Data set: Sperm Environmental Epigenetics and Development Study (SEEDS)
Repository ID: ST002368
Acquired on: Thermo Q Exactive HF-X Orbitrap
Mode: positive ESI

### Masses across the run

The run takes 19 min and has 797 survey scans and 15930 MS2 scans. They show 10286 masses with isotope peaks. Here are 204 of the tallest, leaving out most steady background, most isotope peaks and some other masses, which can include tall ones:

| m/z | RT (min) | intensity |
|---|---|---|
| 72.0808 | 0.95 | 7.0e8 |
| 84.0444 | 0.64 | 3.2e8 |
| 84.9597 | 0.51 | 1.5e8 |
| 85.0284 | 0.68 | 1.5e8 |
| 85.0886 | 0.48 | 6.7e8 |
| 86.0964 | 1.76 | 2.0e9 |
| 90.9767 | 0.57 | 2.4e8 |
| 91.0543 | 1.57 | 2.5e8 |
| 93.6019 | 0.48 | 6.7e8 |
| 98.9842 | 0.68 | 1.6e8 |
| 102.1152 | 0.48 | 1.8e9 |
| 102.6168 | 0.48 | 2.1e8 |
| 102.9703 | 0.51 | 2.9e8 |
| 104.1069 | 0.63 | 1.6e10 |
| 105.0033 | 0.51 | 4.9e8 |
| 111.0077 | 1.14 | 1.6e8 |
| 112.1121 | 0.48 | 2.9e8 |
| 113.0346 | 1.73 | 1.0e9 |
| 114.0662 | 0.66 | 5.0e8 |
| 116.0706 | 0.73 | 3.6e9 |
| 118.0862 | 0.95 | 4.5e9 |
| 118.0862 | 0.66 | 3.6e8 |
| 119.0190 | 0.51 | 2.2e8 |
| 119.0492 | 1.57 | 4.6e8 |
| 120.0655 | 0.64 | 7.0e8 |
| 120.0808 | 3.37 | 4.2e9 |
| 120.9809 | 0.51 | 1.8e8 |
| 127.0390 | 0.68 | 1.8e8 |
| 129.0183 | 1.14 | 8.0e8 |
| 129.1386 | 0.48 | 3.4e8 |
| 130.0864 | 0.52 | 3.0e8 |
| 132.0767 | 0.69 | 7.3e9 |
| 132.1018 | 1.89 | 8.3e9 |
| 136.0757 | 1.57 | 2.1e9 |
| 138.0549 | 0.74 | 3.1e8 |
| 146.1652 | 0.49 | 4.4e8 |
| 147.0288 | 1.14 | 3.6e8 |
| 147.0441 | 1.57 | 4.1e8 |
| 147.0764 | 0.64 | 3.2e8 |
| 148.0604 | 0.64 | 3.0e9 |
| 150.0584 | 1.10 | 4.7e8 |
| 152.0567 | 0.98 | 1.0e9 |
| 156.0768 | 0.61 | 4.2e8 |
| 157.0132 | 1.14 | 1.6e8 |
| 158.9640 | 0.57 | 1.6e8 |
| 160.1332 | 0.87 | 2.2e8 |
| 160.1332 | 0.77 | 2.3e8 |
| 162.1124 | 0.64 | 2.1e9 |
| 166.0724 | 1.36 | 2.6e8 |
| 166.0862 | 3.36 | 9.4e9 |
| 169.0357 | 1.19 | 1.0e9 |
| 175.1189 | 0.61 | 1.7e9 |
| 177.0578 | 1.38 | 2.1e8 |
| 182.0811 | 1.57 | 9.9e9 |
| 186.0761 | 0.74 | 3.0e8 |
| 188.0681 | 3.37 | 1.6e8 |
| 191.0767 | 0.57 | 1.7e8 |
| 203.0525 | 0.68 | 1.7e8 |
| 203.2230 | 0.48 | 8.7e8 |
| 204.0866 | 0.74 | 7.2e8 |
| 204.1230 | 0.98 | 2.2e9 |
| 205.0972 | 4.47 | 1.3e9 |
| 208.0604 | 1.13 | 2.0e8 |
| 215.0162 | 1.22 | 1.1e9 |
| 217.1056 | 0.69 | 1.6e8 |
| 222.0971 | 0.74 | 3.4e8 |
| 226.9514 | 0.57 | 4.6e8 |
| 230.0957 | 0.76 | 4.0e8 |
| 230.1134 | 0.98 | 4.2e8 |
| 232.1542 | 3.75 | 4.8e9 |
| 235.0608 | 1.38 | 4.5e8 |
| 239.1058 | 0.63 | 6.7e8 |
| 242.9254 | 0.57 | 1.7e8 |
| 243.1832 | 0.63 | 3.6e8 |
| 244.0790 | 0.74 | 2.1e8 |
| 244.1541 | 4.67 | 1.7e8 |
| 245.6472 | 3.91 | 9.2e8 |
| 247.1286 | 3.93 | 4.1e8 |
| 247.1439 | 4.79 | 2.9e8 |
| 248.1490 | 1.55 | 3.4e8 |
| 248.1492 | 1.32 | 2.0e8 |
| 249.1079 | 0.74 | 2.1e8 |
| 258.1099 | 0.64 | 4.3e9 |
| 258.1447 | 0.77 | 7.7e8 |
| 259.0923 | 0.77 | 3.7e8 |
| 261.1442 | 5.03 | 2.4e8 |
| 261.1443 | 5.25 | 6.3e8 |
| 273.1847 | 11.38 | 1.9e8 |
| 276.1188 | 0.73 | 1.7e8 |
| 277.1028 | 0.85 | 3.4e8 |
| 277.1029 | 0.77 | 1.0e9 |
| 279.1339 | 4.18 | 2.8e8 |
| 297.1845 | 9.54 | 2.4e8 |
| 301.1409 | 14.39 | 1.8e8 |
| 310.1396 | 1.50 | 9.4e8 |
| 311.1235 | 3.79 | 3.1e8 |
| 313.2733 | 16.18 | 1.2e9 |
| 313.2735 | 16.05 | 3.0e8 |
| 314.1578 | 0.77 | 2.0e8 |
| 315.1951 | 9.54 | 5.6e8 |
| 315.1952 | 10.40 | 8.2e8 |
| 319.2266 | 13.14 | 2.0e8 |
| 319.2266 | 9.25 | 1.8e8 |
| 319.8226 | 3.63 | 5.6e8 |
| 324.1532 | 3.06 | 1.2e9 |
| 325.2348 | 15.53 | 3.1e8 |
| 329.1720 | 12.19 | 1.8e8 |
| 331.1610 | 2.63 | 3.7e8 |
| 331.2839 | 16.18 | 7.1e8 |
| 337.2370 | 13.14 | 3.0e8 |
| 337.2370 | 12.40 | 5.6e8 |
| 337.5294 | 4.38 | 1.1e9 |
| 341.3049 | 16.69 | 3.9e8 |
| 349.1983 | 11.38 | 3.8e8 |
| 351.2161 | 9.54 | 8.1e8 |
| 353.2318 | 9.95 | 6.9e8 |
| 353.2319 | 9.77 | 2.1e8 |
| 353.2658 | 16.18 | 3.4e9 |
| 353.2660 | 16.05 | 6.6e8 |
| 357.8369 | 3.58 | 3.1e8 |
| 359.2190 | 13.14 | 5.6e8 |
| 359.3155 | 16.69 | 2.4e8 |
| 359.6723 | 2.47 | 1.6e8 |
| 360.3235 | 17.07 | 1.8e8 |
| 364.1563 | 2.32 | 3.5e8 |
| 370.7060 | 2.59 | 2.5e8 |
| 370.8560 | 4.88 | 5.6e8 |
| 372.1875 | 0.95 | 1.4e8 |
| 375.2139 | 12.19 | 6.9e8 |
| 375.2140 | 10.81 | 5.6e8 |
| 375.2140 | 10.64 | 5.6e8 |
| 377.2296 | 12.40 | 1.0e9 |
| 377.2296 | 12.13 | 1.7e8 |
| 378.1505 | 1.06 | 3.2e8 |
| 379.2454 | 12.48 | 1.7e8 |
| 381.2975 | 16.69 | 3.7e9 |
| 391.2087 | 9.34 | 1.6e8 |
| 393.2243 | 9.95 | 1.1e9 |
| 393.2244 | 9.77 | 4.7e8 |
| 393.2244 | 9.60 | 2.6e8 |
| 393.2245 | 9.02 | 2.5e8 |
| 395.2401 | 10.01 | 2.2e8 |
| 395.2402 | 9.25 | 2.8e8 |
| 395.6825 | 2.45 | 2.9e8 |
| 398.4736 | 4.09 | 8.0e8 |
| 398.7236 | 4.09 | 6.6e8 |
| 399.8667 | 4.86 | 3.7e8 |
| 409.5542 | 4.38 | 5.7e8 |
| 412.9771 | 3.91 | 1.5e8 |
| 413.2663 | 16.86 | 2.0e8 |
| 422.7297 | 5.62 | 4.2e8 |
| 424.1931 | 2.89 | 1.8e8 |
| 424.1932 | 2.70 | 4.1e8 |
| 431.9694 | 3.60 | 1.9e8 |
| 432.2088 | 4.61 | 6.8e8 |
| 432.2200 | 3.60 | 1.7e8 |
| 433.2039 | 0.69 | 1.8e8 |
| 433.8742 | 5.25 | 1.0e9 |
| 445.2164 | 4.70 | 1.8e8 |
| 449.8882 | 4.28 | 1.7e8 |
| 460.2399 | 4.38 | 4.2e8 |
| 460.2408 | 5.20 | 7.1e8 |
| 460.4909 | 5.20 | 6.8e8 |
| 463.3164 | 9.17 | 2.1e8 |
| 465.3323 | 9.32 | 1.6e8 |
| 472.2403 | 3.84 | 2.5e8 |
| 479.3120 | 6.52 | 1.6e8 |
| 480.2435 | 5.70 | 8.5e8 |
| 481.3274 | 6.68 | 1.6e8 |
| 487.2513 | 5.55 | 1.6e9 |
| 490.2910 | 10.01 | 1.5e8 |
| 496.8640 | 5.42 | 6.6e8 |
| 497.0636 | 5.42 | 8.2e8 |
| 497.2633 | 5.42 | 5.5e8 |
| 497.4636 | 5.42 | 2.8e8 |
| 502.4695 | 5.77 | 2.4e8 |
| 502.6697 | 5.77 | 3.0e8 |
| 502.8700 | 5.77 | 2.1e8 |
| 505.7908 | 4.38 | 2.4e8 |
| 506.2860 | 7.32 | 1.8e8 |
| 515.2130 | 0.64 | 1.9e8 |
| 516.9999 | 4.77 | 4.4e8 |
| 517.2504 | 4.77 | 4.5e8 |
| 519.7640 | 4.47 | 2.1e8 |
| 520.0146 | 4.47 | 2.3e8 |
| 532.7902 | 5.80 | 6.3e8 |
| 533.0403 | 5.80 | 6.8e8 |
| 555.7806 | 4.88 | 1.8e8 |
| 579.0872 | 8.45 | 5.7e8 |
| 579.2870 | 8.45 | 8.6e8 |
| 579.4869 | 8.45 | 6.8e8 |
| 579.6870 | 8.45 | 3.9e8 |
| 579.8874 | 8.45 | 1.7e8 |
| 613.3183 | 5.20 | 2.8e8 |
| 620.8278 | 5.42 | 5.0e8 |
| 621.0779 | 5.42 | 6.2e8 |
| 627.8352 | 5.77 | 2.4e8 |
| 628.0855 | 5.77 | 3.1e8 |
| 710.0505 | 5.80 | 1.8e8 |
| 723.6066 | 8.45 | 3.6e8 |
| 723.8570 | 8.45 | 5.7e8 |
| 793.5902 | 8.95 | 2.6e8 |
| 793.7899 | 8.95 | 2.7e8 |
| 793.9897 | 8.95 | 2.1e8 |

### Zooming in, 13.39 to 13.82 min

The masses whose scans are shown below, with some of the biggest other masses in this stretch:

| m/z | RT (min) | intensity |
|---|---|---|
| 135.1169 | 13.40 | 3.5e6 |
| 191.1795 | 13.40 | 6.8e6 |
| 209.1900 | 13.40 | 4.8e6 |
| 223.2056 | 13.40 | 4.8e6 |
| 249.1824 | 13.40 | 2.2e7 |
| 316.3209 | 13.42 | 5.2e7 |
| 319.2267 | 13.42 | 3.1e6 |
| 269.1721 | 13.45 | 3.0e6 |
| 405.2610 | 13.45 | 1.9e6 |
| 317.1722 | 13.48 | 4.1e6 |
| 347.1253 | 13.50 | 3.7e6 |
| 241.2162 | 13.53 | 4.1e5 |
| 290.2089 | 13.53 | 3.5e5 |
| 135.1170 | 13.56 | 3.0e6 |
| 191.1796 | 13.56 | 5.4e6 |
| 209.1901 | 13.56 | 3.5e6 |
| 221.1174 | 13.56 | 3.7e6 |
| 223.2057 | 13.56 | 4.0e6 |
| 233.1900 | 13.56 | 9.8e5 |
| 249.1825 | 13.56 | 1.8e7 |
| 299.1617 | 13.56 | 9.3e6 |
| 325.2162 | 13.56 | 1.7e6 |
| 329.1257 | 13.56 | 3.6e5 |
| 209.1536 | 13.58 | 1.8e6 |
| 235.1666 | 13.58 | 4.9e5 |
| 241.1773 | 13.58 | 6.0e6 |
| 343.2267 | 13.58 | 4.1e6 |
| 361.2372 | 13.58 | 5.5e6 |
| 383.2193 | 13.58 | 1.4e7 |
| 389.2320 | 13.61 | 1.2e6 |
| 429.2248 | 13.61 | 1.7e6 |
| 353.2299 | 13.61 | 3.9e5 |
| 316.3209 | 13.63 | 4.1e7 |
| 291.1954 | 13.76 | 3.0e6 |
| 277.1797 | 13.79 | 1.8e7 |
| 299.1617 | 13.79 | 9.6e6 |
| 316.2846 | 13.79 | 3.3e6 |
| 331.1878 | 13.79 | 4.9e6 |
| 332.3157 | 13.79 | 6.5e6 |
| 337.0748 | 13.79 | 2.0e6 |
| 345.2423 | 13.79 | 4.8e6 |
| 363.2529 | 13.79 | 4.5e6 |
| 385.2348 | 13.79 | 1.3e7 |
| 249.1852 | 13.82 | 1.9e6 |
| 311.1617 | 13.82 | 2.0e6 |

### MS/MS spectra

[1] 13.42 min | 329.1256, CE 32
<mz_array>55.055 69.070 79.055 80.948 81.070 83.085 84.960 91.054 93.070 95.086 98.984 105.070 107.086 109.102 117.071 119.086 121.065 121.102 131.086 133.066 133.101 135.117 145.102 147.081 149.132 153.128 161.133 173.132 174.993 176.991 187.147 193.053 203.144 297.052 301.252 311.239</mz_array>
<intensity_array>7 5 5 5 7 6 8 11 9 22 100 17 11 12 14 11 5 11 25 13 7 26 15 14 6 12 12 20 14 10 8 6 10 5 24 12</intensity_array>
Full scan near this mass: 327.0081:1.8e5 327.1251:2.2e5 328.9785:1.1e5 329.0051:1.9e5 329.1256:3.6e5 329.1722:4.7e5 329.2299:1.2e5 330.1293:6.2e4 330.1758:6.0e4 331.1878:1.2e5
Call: Fragments with one fitting formula: 173.132 C13H17+, 145.102 C11H13+, 135.117 C10H15+, 133.101 C10H13+, 131.086 C10H11+, 121.102 C9H13+, 121.065 C8H9O+, 119.086 C9H11+, 105.070 C8H9+, 95.086 C7H11+, 93.070 C7H9+, 91.054 C7H7+, 83.085 C6H11+, 81.070 C6H9+, 79.055 C6H7+, 69.070 C5H9+, 55.055 C4H7+. Formula candidates: C15H22ClN2O4+, score 0.12. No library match. The spectrum may be mixed.

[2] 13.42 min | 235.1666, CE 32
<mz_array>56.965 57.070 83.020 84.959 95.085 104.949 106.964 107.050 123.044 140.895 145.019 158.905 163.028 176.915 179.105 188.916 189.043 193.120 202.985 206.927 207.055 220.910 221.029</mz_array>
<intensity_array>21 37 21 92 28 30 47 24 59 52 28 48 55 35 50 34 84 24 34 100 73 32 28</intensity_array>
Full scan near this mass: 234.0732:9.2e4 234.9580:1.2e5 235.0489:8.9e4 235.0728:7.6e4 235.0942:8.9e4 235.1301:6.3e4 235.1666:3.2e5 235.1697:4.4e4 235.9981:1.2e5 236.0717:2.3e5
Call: Precursor loses C4H8 to 179.105. Fragments with one fitting formula: 57.070 C4H9+. No formula scored well. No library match. The spectrum may be mixed.

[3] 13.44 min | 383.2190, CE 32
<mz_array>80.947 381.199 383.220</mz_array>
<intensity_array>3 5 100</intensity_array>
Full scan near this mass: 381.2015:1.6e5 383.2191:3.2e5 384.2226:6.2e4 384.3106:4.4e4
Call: Tentative composition C22H32NaO4+. This scan alone may not settle the call.

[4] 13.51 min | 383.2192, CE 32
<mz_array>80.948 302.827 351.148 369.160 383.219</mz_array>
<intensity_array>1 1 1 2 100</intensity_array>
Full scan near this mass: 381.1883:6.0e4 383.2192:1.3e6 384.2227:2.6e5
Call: Tentative composition C22H32NaO4+. This scan alone may not settle the call.

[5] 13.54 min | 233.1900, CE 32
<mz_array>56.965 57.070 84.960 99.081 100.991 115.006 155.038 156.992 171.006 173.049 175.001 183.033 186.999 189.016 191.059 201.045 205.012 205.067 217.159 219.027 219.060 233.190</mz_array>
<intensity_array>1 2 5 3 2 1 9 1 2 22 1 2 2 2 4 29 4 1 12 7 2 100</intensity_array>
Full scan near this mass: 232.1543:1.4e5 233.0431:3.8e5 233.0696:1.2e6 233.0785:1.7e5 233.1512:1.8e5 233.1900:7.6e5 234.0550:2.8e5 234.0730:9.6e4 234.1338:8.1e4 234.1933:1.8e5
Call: Tentative composition C16H25O+. The call may need more than this one scan. The spectrum may be mixed.

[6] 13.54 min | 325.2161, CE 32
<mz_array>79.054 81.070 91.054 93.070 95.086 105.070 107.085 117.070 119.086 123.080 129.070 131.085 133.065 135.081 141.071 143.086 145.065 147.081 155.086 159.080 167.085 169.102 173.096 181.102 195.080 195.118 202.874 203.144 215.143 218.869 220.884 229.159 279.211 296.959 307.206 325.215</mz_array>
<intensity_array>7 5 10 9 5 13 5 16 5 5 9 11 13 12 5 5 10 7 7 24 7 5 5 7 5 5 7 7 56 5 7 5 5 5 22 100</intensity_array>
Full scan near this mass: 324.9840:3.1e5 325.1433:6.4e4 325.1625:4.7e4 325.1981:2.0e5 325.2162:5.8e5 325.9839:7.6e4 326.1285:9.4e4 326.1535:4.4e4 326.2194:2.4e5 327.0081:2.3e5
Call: The ion is C22H29O2+. Estimated probability 1.00.
Fragment ions: 325.215 C22H29O2+ (precursor); 307.206 C22H27O+ (loss of H2O); 279.211 C21H27+ (loss of CH2O2); 229.159 C16H21O+ (loss of C6H8O); 215.143 C15H19O+; 203.144 C14H19O+; 195.118 C15H15+; 195.080 C14H11O+; 181.102 C14H13+; 173.096 C12H13O+; 169.102 C13H13+; 159.080 C11H11O+; 155.086 C12H11+; 147.081 C10H11O+; 145.065 C10H9O+; 143.086 C11H11+; 135.081 C9H11O+; 133.065 C9H9O+; 131.085 C10H11+; 129.070 C10H9+; 123.080 C8H11O+; 119.086 C9H11+; 117.070 C9H9+; 107.085 C8H11+; 105.070 C8H9+; 95.086 C7H11+; 93.070 C7H9+; 91.054 C7H7+; 81.070 C6H9+; 79.054 C6H7+

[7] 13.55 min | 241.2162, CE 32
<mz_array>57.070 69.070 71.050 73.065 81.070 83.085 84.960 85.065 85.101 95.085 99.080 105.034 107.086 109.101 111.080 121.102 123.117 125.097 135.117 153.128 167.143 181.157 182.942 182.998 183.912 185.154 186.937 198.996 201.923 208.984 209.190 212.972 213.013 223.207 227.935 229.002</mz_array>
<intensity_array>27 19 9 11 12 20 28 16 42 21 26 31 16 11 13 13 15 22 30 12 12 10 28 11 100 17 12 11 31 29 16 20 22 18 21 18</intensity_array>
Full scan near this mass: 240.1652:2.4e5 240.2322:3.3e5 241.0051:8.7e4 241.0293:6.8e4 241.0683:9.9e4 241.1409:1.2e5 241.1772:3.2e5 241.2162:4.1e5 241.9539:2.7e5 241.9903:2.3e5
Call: Likely formula C15H28O2 ([M+H]+, ion C15H29O2+). The spectrum may be mixed.

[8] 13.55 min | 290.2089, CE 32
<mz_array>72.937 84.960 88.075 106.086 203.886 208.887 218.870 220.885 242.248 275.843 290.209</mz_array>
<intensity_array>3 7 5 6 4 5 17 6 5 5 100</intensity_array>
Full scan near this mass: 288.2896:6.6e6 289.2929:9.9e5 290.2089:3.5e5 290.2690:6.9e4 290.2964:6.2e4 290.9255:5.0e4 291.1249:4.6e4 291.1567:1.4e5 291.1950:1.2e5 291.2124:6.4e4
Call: Tentative composition C16H29NNaO2+. Another ion of the same compound would help confirm this.

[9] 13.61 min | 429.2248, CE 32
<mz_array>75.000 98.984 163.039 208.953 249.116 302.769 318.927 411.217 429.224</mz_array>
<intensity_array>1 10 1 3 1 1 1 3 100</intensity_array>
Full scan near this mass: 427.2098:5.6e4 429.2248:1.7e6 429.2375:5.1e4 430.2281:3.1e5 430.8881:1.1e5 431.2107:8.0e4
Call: The ion is C23H34NaO6+. Another ion of the same compound would help confirm this. Estimated probability 0.93.
Fragment ions: 429.224 C23H34NaO6+ (precursor); 163.039 C9H7O3+

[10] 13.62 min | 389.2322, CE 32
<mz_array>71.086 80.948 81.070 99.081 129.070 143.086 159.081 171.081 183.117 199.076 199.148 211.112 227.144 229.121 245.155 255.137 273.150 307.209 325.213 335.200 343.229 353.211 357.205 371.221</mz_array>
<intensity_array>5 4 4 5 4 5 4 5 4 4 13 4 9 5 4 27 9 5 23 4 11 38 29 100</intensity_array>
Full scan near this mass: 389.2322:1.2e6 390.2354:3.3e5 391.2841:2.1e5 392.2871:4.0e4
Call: The ion is C23H33O5+. Estimated probability 0.99.
Fragment ions: 371.221 C23H31O4+ (loss of H2O); 357.205 C22H29O4+ (loss of CH4O); 353.211 C23H29O3+ (loss of 2 H2O); 273.150 C17H21O3+; 199.148 C15H19+; 183.117 C14H15+; 171.081 C12H11O+; 143.086 C11H11+; 129.070 C10H9+; 99.081 C6H11O+; 71.086 C5H11+

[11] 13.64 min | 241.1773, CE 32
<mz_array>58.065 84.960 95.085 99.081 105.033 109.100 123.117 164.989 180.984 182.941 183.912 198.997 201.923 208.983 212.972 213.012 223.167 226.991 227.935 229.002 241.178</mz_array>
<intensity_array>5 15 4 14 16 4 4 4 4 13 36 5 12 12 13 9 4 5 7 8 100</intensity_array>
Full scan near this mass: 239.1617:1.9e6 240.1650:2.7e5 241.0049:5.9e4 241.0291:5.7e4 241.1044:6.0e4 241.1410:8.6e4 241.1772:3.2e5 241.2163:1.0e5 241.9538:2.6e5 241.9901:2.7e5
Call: No formula scored well. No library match. The spectrum may be mixed.

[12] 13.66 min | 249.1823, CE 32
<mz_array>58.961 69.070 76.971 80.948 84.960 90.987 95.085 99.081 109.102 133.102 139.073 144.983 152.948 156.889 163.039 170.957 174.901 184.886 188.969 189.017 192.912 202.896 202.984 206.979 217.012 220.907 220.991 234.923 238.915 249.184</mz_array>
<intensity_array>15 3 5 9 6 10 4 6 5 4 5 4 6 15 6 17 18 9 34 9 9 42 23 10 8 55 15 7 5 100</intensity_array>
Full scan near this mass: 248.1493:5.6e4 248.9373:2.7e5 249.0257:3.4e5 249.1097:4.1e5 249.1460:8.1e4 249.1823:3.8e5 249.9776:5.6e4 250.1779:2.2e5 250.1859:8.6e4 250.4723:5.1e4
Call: Likely inorganic or metal-containing ion. Estimated probability 0.80. The spectrum may be mixed.

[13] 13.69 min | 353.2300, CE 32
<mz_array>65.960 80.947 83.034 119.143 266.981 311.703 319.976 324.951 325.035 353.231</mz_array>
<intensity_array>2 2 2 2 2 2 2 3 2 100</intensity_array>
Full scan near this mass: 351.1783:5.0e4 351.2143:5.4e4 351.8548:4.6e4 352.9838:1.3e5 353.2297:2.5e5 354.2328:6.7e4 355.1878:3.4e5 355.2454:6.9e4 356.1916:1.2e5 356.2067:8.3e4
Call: Tentative composition C18H34NaO5+. Another ion of the same compound would help confirm this.

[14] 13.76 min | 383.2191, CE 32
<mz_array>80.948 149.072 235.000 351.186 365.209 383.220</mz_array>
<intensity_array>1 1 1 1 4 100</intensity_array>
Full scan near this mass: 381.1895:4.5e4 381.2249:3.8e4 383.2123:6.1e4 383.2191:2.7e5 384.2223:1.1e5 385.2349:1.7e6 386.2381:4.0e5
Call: Tentative composition C22H32NaO4+.

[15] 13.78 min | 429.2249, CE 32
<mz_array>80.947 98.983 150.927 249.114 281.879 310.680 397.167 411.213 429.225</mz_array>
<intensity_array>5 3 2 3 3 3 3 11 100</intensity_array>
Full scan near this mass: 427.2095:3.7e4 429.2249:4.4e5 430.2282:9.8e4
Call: Tentative composition C23H34NaO6+. Another ion of the same compound would help confirm this.

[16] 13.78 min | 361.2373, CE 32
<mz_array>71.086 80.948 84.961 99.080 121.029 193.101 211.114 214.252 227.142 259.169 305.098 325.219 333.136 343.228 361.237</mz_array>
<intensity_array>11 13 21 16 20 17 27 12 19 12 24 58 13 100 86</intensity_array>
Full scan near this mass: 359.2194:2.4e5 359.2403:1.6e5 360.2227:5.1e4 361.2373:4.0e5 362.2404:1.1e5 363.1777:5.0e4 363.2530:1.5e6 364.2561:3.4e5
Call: The ion is C22H33O4+.

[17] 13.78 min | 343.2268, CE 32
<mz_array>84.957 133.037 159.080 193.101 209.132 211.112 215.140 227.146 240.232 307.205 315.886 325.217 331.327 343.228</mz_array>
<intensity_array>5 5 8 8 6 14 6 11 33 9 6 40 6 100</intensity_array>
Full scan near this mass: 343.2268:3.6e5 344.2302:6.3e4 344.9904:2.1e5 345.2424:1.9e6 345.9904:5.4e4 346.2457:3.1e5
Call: Likely formula C22H30O3 ([M+H]+, ion C22H31O3+).

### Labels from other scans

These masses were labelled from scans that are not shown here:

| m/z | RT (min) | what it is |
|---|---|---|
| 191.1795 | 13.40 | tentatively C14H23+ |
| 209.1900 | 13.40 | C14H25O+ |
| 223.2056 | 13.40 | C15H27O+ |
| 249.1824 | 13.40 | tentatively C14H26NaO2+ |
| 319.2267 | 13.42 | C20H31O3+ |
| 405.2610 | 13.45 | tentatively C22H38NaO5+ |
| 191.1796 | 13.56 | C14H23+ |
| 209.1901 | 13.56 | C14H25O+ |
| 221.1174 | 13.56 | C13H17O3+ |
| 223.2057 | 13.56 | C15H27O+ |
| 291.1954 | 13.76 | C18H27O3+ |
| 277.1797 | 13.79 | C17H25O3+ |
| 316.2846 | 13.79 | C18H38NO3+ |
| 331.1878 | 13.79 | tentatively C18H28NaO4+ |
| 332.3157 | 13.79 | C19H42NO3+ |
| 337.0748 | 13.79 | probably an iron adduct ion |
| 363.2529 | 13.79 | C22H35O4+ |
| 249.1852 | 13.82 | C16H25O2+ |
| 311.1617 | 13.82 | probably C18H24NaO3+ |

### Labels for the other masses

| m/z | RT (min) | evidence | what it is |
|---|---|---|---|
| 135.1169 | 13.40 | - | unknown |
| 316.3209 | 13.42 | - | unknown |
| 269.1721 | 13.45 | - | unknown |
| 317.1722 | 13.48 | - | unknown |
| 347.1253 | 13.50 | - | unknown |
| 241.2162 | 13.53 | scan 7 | probably C15H28O2 [M+H]+ (the spectrum may be mixed) |
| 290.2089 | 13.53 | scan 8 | tentatively C16H29NNaO2+ |
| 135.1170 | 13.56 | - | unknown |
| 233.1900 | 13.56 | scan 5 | tentatively C16H25O+ (the spectrum may be mixed) |
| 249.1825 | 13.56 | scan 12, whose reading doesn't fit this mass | unknown |
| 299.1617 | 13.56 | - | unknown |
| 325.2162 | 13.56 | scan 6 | C22H29O2+ |
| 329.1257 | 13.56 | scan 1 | unknown |
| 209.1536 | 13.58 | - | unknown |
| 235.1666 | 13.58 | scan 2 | unknown |
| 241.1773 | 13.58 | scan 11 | unknown |
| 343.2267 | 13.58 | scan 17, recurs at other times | probably C22H30O3 [M+H]+ (perhaps background, or a peak's tail) |
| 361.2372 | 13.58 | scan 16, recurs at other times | probably C22H33O4+ (perhaps background, or a peak's tail) |
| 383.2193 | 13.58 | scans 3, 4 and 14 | tentatively C22H32NaO4+ |
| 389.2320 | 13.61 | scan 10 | C23H33O5+ |
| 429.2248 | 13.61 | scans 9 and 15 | probably C23H34NaO6+ |
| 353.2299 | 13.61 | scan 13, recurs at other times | tentatively C18H34NaO5+ (perhaps background, or a peak's tail) |
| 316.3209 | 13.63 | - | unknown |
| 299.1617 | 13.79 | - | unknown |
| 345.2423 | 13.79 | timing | probably [M+H-H2O]+ of the molecule that gives 363.2529 (C22H34O4) |
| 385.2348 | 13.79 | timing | probably [M+Na]+ of the molecule that gives 363.2529 (C22H34O4) |

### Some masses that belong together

- At 13.79 min, 3 masses probably come from one molecule, C22H34O4: 363.2529 [M+H]+, 385.2348 [M+Na]+ and 345.2423 [M+H-H2O]+.